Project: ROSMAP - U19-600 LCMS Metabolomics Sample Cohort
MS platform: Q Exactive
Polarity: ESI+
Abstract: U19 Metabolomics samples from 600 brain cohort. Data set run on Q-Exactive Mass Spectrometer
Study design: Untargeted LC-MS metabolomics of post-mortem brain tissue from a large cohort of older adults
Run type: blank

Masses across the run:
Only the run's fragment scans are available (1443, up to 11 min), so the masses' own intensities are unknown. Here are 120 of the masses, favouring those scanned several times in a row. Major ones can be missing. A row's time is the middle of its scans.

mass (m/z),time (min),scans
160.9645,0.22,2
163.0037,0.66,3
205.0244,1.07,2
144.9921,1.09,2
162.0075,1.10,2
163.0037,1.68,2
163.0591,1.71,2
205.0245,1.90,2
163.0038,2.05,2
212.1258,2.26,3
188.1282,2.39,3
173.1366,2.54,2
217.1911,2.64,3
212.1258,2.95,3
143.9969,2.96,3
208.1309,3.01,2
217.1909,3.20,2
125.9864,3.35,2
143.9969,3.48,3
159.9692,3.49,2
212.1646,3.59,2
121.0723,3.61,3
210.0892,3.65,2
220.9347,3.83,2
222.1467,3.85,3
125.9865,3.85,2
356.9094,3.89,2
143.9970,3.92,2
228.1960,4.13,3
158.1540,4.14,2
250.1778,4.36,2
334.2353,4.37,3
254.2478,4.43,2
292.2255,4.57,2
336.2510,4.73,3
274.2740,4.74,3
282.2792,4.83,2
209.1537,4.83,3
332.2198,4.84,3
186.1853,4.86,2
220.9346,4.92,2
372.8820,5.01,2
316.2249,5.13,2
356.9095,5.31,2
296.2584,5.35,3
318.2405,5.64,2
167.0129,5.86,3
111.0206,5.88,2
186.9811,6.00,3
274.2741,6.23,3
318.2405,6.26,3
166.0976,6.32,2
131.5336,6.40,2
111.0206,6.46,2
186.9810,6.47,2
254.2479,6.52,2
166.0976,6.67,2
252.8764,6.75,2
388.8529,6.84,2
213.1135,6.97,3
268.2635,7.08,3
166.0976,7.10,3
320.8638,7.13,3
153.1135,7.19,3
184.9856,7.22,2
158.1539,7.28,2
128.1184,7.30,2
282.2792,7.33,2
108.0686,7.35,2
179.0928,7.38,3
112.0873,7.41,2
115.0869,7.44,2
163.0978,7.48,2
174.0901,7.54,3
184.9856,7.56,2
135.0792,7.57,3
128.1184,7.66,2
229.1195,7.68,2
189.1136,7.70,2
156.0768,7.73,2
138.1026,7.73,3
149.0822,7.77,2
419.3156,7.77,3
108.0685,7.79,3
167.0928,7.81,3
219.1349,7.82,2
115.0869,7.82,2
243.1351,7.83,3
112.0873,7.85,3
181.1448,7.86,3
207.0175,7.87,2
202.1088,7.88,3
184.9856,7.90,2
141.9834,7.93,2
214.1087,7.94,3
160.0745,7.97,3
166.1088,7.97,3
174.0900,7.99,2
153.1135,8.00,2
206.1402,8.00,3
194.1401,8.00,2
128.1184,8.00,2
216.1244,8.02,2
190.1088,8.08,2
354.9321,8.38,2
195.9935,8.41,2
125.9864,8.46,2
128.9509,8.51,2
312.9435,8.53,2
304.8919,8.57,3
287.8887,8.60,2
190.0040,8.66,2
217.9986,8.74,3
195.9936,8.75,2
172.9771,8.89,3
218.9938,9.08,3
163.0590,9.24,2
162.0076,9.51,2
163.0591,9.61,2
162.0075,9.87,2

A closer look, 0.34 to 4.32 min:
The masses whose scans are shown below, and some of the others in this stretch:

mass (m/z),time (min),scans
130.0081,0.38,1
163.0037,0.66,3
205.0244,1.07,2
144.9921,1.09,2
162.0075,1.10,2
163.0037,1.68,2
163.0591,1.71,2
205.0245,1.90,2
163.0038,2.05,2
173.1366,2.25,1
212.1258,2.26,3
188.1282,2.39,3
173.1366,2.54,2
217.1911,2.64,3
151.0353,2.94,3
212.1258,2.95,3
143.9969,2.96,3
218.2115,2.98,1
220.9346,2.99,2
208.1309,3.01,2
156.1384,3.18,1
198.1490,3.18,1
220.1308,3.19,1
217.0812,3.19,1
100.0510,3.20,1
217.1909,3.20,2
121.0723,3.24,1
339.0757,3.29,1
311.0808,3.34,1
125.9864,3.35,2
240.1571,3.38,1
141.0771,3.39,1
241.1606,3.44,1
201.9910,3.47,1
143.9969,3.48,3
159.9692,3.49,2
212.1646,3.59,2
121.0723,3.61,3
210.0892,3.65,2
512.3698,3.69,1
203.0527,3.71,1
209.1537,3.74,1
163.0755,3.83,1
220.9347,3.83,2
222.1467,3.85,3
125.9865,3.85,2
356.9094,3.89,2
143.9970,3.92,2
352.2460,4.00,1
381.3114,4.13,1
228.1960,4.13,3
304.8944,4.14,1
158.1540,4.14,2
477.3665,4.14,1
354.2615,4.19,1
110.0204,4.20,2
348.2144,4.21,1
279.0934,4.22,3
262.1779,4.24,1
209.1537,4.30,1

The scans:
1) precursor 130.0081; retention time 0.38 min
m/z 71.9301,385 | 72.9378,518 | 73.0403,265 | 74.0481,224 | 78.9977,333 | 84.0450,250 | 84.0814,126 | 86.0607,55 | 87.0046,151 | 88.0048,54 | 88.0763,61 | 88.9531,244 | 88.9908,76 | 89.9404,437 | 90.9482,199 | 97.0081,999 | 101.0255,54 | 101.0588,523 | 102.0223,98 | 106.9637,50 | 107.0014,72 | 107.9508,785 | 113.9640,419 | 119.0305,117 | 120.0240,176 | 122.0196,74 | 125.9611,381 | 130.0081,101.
No confident match or formula.

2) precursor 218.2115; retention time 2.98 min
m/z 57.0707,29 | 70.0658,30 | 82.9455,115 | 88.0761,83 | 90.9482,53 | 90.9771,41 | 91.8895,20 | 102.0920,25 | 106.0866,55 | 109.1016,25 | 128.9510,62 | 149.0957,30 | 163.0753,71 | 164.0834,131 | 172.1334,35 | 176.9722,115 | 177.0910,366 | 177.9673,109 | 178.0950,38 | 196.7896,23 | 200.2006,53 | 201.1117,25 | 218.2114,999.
The ion is C12H28NO2+.

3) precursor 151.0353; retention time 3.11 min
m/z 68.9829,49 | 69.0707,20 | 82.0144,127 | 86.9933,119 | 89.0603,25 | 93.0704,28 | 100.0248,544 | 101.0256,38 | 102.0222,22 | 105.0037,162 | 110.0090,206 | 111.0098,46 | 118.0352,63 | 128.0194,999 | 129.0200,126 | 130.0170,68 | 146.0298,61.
Reads as magnesium adduct ion (MgC5H7N2O2+).

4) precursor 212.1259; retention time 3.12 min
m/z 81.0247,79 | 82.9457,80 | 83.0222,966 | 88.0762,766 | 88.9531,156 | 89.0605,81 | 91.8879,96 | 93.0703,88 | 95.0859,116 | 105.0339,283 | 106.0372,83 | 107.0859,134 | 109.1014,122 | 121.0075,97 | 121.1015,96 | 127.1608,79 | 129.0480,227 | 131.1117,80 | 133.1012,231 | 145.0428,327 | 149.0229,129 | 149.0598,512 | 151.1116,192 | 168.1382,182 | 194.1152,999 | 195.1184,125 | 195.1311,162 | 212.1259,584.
Precursor loses H2O to 194.1152. Low-mass fragments fit 88.0762 C4H10NO+.

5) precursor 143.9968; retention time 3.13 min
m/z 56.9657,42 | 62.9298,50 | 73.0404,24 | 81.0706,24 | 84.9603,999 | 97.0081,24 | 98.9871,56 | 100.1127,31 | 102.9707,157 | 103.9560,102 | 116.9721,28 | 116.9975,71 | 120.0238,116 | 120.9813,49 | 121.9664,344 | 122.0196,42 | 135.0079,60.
Likely inorganic or metal-containing ion.

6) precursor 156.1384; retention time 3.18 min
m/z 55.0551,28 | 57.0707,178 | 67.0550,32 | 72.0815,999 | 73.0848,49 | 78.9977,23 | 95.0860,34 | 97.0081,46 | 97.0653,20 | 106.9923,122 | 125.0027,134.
C9H18NO+; most likely C9H17NO as [M+H]+. No structure assigned.
Assigned peaks:
  m/z 72.0815 C4H10N+
  m/z 57.0707 C4H9+

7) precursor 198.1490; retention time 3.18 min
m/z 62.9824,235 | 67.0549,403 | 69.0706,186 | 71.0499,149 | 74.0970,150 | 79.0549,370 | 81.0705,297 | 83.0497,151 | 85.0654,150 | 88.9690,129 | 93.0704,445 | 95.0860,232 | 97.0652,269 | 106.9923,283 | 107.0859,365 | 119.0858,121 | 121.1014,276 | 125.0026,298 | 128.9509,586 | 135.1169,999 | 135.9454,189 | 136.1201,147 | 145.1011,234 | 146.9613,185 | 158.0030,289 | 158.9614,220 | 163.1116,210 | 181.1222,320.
Ion formula probably C11H20NO2+.
Assigned peaks:
  m/z 181.1222 C11H17O2+
  m/z 163.1116 C11H15O+
  m/z 145.1011 C11H13+
  m/z 135.1169 C10H15+
  m/z 121.1014 C9H13+
  m/z 119.0858 C9H11+
  m/z 107.0859 C8H11+
  m/z 97.0652 C6H9O+
  m/z 95.0860 C7H11+
  m/z 93.0704 C7H9+
  m/z 85.0654 C5H9O+
  m/z 83.0497 C5H7O+
  m/z 81.0705 C6H9+
  m/z 79.0549 C6H7+
  m/z 74.0970 C4H12N+
  m/z 71.0499 C4H7O+
  m/z 69.0706 C5H9+
  m/z 67.0549 C5H7+

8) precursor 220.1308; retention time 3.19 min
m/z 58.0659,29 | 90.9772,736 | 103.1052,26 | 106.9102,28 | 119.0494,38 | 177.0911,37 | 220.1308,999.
Ion formula probably C11H19NNaO2+. Another ion of the same compound would help confirm this.

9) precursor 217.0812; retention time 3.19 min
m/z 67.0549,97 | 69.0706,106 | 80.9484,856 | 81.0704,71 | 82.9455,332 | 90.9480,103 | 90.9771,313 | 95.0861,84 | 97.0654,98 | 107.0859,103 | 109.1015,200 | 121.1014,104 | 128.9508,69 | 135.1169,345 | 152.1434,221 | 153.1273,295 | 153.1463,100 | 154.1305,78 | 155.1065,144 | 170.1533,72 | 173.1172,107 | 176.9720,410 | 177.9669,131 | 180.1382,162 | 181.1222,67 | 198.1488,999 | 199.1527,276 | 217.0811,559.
Unknown.

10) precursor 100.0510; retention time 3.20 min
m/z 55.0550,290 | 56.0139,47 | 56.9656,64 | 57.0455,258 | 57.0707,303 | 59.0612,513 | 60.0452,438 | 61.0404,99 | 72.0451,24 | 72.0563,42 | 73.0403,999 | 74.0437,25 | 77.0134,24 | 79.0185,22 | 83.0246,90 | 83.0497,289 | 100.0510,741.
Ion formula probably C3H6N3O+. The call may need more than this one scan.
Possible structures for C3H5N3O [M+H]+ (probability):
  cyanomethylurea, N#CCNC(N)=O, p=13%
  5-amino-1H-imidazol-4-ol, Nc1[nH]cnc1O, p=5%
  N=C1OC(=N)C1N (in silico), p=5%
  4-amino-1,3-dihydroimidazol-2-one, Nc1c[nH]c(=O)[nH]1, p=4%
  2,5-dihydro-1H-1,3,5-triazin-6-one, O=C1NC=NCN1, p=3%
  not listed, p=70%
Assigned peaks:
  m/z 100.0510 C3H6N3O+ (precursor)
  m/z 83.0246 C3H3N2O+
  m/z 73.0403 C2H5N2O+
  m/z 60.0452 C2H6NO+
  m/z 57.0455 C2H5N2+
  m/z 56.0139 C2H2NO+

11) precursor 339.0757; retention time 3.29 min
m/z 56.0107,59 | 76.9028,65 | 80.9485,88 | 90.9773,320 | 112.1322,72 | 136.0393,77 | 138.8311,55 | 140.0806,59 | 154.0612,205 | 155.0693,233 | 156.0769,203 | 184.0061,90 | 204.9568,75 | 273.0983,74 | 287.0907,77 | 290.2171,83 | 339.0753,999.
C13H15N4O5S+; most likely C13H14N4O5S as [M+H]+. No structure assigned.

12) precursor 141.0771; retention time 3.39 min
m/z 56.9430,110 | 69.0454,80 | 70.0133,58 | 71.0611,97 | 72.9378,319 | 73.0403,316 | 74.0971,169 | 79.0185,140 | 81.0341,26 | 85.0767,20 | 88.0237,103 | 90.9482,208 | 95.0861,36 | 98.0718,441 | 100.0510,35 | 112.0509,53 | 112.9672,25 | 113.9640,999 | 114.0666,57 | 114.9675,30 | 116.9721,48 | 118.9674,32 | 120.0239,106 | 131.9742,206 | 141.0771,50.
Ion formula probably C5H9N4O+. Much of the strong signal is not assigned to this ion.

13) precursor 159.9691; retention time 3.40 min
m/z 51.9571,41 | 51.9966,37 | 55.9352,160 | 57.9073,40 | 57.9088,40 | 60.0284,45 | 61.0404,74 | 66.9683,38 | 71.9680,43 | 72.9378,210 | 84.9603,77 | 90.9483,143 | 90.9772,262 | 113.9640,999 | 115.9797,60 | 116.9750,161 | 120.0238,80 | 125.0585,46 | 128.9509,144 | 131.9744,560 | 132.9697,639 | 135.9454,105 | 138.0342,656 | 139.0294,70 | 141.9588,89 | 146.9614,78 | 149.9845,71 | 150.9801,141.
Likely inorganic or metal-containing ion.

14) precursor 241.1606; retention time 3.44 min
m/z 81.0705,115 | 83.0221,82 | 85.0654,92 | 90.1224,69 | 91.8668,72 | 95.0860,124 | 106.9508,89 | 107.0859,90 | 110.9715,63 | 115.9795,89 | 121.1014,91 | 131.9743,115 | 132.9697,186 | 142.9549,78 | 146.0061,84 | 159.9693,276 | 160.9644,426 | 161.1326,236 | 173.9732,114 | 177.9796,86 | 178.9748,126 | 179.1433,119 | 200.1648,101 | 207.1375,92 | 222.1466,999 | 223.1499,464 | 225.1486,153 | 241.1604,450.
Low-mass fragments fit 161.1326 C12H17+, 121.1014 C9H13+, 107.0859 C8H11+, 95.0860 C7H11+, 85.0654 C5H9O+, 81.0705 C6H9+.

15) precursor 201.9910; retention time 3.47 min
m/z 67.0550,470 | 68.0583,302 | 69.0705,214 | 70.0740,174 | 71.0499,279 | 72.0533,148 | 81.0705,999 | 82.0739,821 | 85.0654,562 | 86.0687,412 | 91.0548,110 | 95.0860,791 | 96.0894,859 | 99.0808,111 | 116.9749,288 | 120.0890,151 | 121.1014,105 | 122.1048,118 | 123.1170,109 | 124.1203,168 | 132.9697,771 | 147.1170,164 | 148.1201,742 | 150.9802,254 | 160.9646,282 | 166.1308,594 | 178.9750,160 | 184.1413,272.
Likely inorganic or metal-containing ion. A better scan would help confirm this.

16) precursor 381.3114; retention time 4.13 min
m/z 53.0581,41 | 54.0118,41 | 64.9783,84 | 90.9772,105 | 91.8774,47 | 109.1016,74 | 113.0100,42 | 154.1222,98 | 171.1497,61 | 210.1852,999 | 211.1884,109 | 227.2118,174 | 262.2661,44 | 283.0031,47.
Low-mass fragments fit 171.1497 C9H19N2O+, 109.1016 C8H13+.

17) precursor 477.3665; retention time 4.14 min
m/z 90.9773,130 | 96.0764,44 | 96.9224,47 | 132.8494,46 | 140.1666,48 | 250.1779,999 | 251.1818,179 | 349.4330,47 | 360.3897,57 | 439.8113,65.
Tentatively 13-aminotridec-8-enoic acid, NCCCCC=CCCCCCCC(=O)O or a related isomer (C13H25NO2, [2M+Na]+). Class: Fatty Acyls. Another ion of the same compound would help confirm this.
Assigned peaks:
  m/z 250.1779 C13H25NNaO2+

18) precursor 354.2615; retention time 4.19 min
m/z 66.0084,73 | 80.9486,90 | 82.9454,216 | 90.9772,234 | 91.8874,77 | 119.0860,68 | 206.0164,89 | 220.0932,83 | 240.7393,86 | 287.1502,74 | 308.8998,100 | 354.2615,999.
The ion is C18H37NNaO4+. Another ion of the same compound would help confirm this.

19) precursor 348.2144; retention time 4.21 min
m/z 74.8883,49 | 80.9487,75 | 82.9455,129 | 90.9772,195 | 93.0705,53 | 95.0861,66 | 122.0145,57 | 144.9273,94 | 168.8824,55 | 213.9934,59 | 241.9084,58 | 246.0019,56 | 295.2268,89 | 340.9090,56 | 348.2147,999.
Ion formula probably C18H31NNaO4+. A better scan would help confirm this.

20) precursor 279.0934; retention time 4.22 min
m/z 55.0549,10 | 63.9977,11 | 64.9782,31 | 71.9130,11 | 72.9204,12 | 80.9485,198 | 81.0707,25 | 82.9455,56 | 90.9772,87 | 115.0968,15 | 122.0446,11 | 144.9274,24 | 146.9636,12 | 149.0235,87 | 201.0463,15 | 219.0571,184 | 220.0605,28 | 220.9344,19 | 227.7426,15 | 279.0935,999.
The ion is C18H16OP+. A better scan would help confirm this.

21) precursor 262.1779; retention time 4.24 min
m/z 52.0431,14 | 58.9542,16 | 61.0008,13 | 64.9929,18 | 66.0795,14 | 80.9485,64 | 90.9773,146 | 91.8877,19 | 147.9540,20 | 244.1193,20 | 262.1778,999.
Likely inorganic or metal-containing ion. A better scan would help confirm this.

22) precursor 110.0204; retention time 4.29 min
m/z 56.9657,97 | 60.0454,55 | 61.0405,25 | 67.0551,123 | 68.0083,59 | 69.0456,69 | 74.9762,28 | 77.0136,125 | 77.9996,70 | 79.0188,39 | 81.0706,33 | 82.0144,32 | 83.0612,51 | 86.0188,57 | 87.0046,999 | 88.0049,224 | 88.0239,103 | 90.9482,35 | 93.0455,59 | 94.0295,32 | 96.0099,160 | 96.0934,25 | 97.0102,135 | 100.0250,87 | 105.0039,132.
Likely inorganic or metal-containing ion.

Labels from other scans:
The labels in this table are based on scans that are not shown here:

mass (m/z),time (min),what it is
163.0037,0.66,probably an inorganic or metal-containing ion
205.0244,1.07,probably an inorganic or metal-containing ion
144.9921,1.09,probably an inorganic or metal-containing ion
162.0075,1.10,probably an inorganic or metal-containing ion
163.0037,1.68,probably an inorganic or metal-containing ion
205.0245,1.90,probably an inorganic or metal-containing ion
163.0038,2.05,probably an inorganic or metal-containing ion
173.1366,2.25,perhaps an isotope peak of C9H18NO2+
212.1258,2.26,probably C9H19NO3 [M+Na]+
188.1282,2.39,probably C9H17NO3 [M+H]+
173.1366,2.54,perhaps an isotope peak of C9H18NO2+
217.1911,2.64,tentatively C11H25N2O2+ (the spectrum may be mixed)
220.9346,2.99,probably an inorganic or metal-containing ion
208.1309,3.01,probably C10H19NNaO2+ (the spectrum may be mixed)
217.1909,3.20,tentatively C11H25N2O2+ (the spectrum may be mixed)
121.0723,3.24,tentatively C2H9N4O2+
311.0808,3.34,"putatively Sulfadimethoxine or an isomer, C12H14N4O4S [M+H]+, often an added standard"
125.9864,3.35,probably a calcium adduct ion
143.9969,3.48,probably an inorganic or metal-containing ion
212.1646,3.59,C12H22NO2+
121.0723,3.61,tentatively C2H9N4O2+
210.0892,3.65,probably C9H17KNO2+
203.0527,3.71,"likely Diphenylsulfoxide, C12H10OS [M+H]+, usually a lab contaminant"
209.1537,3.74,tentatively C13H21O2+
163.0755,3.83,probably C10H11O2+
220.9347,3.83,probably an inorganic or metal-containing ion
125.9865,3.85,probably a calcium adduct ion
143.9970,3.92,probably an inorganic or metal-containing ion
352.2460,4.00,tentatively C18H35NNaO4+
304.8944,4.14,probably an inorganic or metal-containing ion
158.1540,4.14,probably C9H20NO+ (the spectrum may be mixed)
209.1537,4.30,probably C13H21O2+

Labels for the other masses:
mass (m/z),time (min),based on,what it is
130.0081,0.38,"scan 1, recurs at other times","not assigned (perhaps background, or a peak's tail)"
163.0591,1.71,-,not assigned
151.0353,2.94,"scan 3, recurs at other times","probably a magnesium adduct ion (perhaps background, or a peak's tail)"
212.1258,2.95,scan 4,not assigned
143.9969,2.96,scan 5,probably an inorganic or metal-containing ion
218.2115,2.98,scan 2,probably C12H28NO2+
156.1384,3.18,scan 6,probably C9H17NO [M+H]+
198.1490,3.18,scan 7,tentatively C11H20NO2+
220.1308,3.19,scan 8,tentatively C11H19NNaO2+
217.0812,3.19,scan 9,not assigned
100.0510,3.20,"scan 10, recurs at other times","tentatively C3H6N3O+ (perhaps background, or a peak's tail)"
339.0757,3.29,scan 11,probably C13H14N4O5S [M+H]+
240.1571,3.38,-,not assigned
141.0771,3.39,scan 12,tentatively C5H9N4O+ (the spectrum may be mixed)
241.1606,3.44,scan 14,not assigned
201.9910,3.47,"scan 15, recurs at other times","probably an inorganic or metal-containing ion (perhaps background, or a peak's tail)"
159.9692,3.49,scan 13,probably an inorganic or metal-containing ion
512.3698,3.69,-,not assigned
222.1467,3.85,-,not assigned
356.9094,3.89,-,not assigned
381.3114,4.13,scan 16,not assigned
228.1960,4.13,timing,probably [M+H]+ of the molecule that gives 477.3665 (tentatively 13-aminotridec-8-enoic acid or an isomer)
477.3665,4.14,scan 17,"tentatively 13-aminotridec-8-enoic acid or an isomer, C13H25NO2 [2M+Na]+"
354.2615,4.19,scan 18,probably C18H37NNaO4+
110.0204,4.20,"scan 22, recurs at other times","probably an inorganic or metal-containing ion (perhaps background, or a peak's tail)"
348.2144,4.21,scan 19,tentatively C18H31NNaO4+
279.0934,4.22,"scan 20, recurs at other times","probably C18H16OP+ (perhaps background, or a peak's tail)"
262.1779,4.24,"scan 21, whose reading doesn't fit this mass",not assigned

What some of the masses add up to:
- At 4.14 min, 2 masses probably come from one molecule, tentatively 13-aminotridec-8-enoic acid or an isomer (C13H25NO2): 477.3665 [2M+Na]+ and 228.1960 [M+H]+.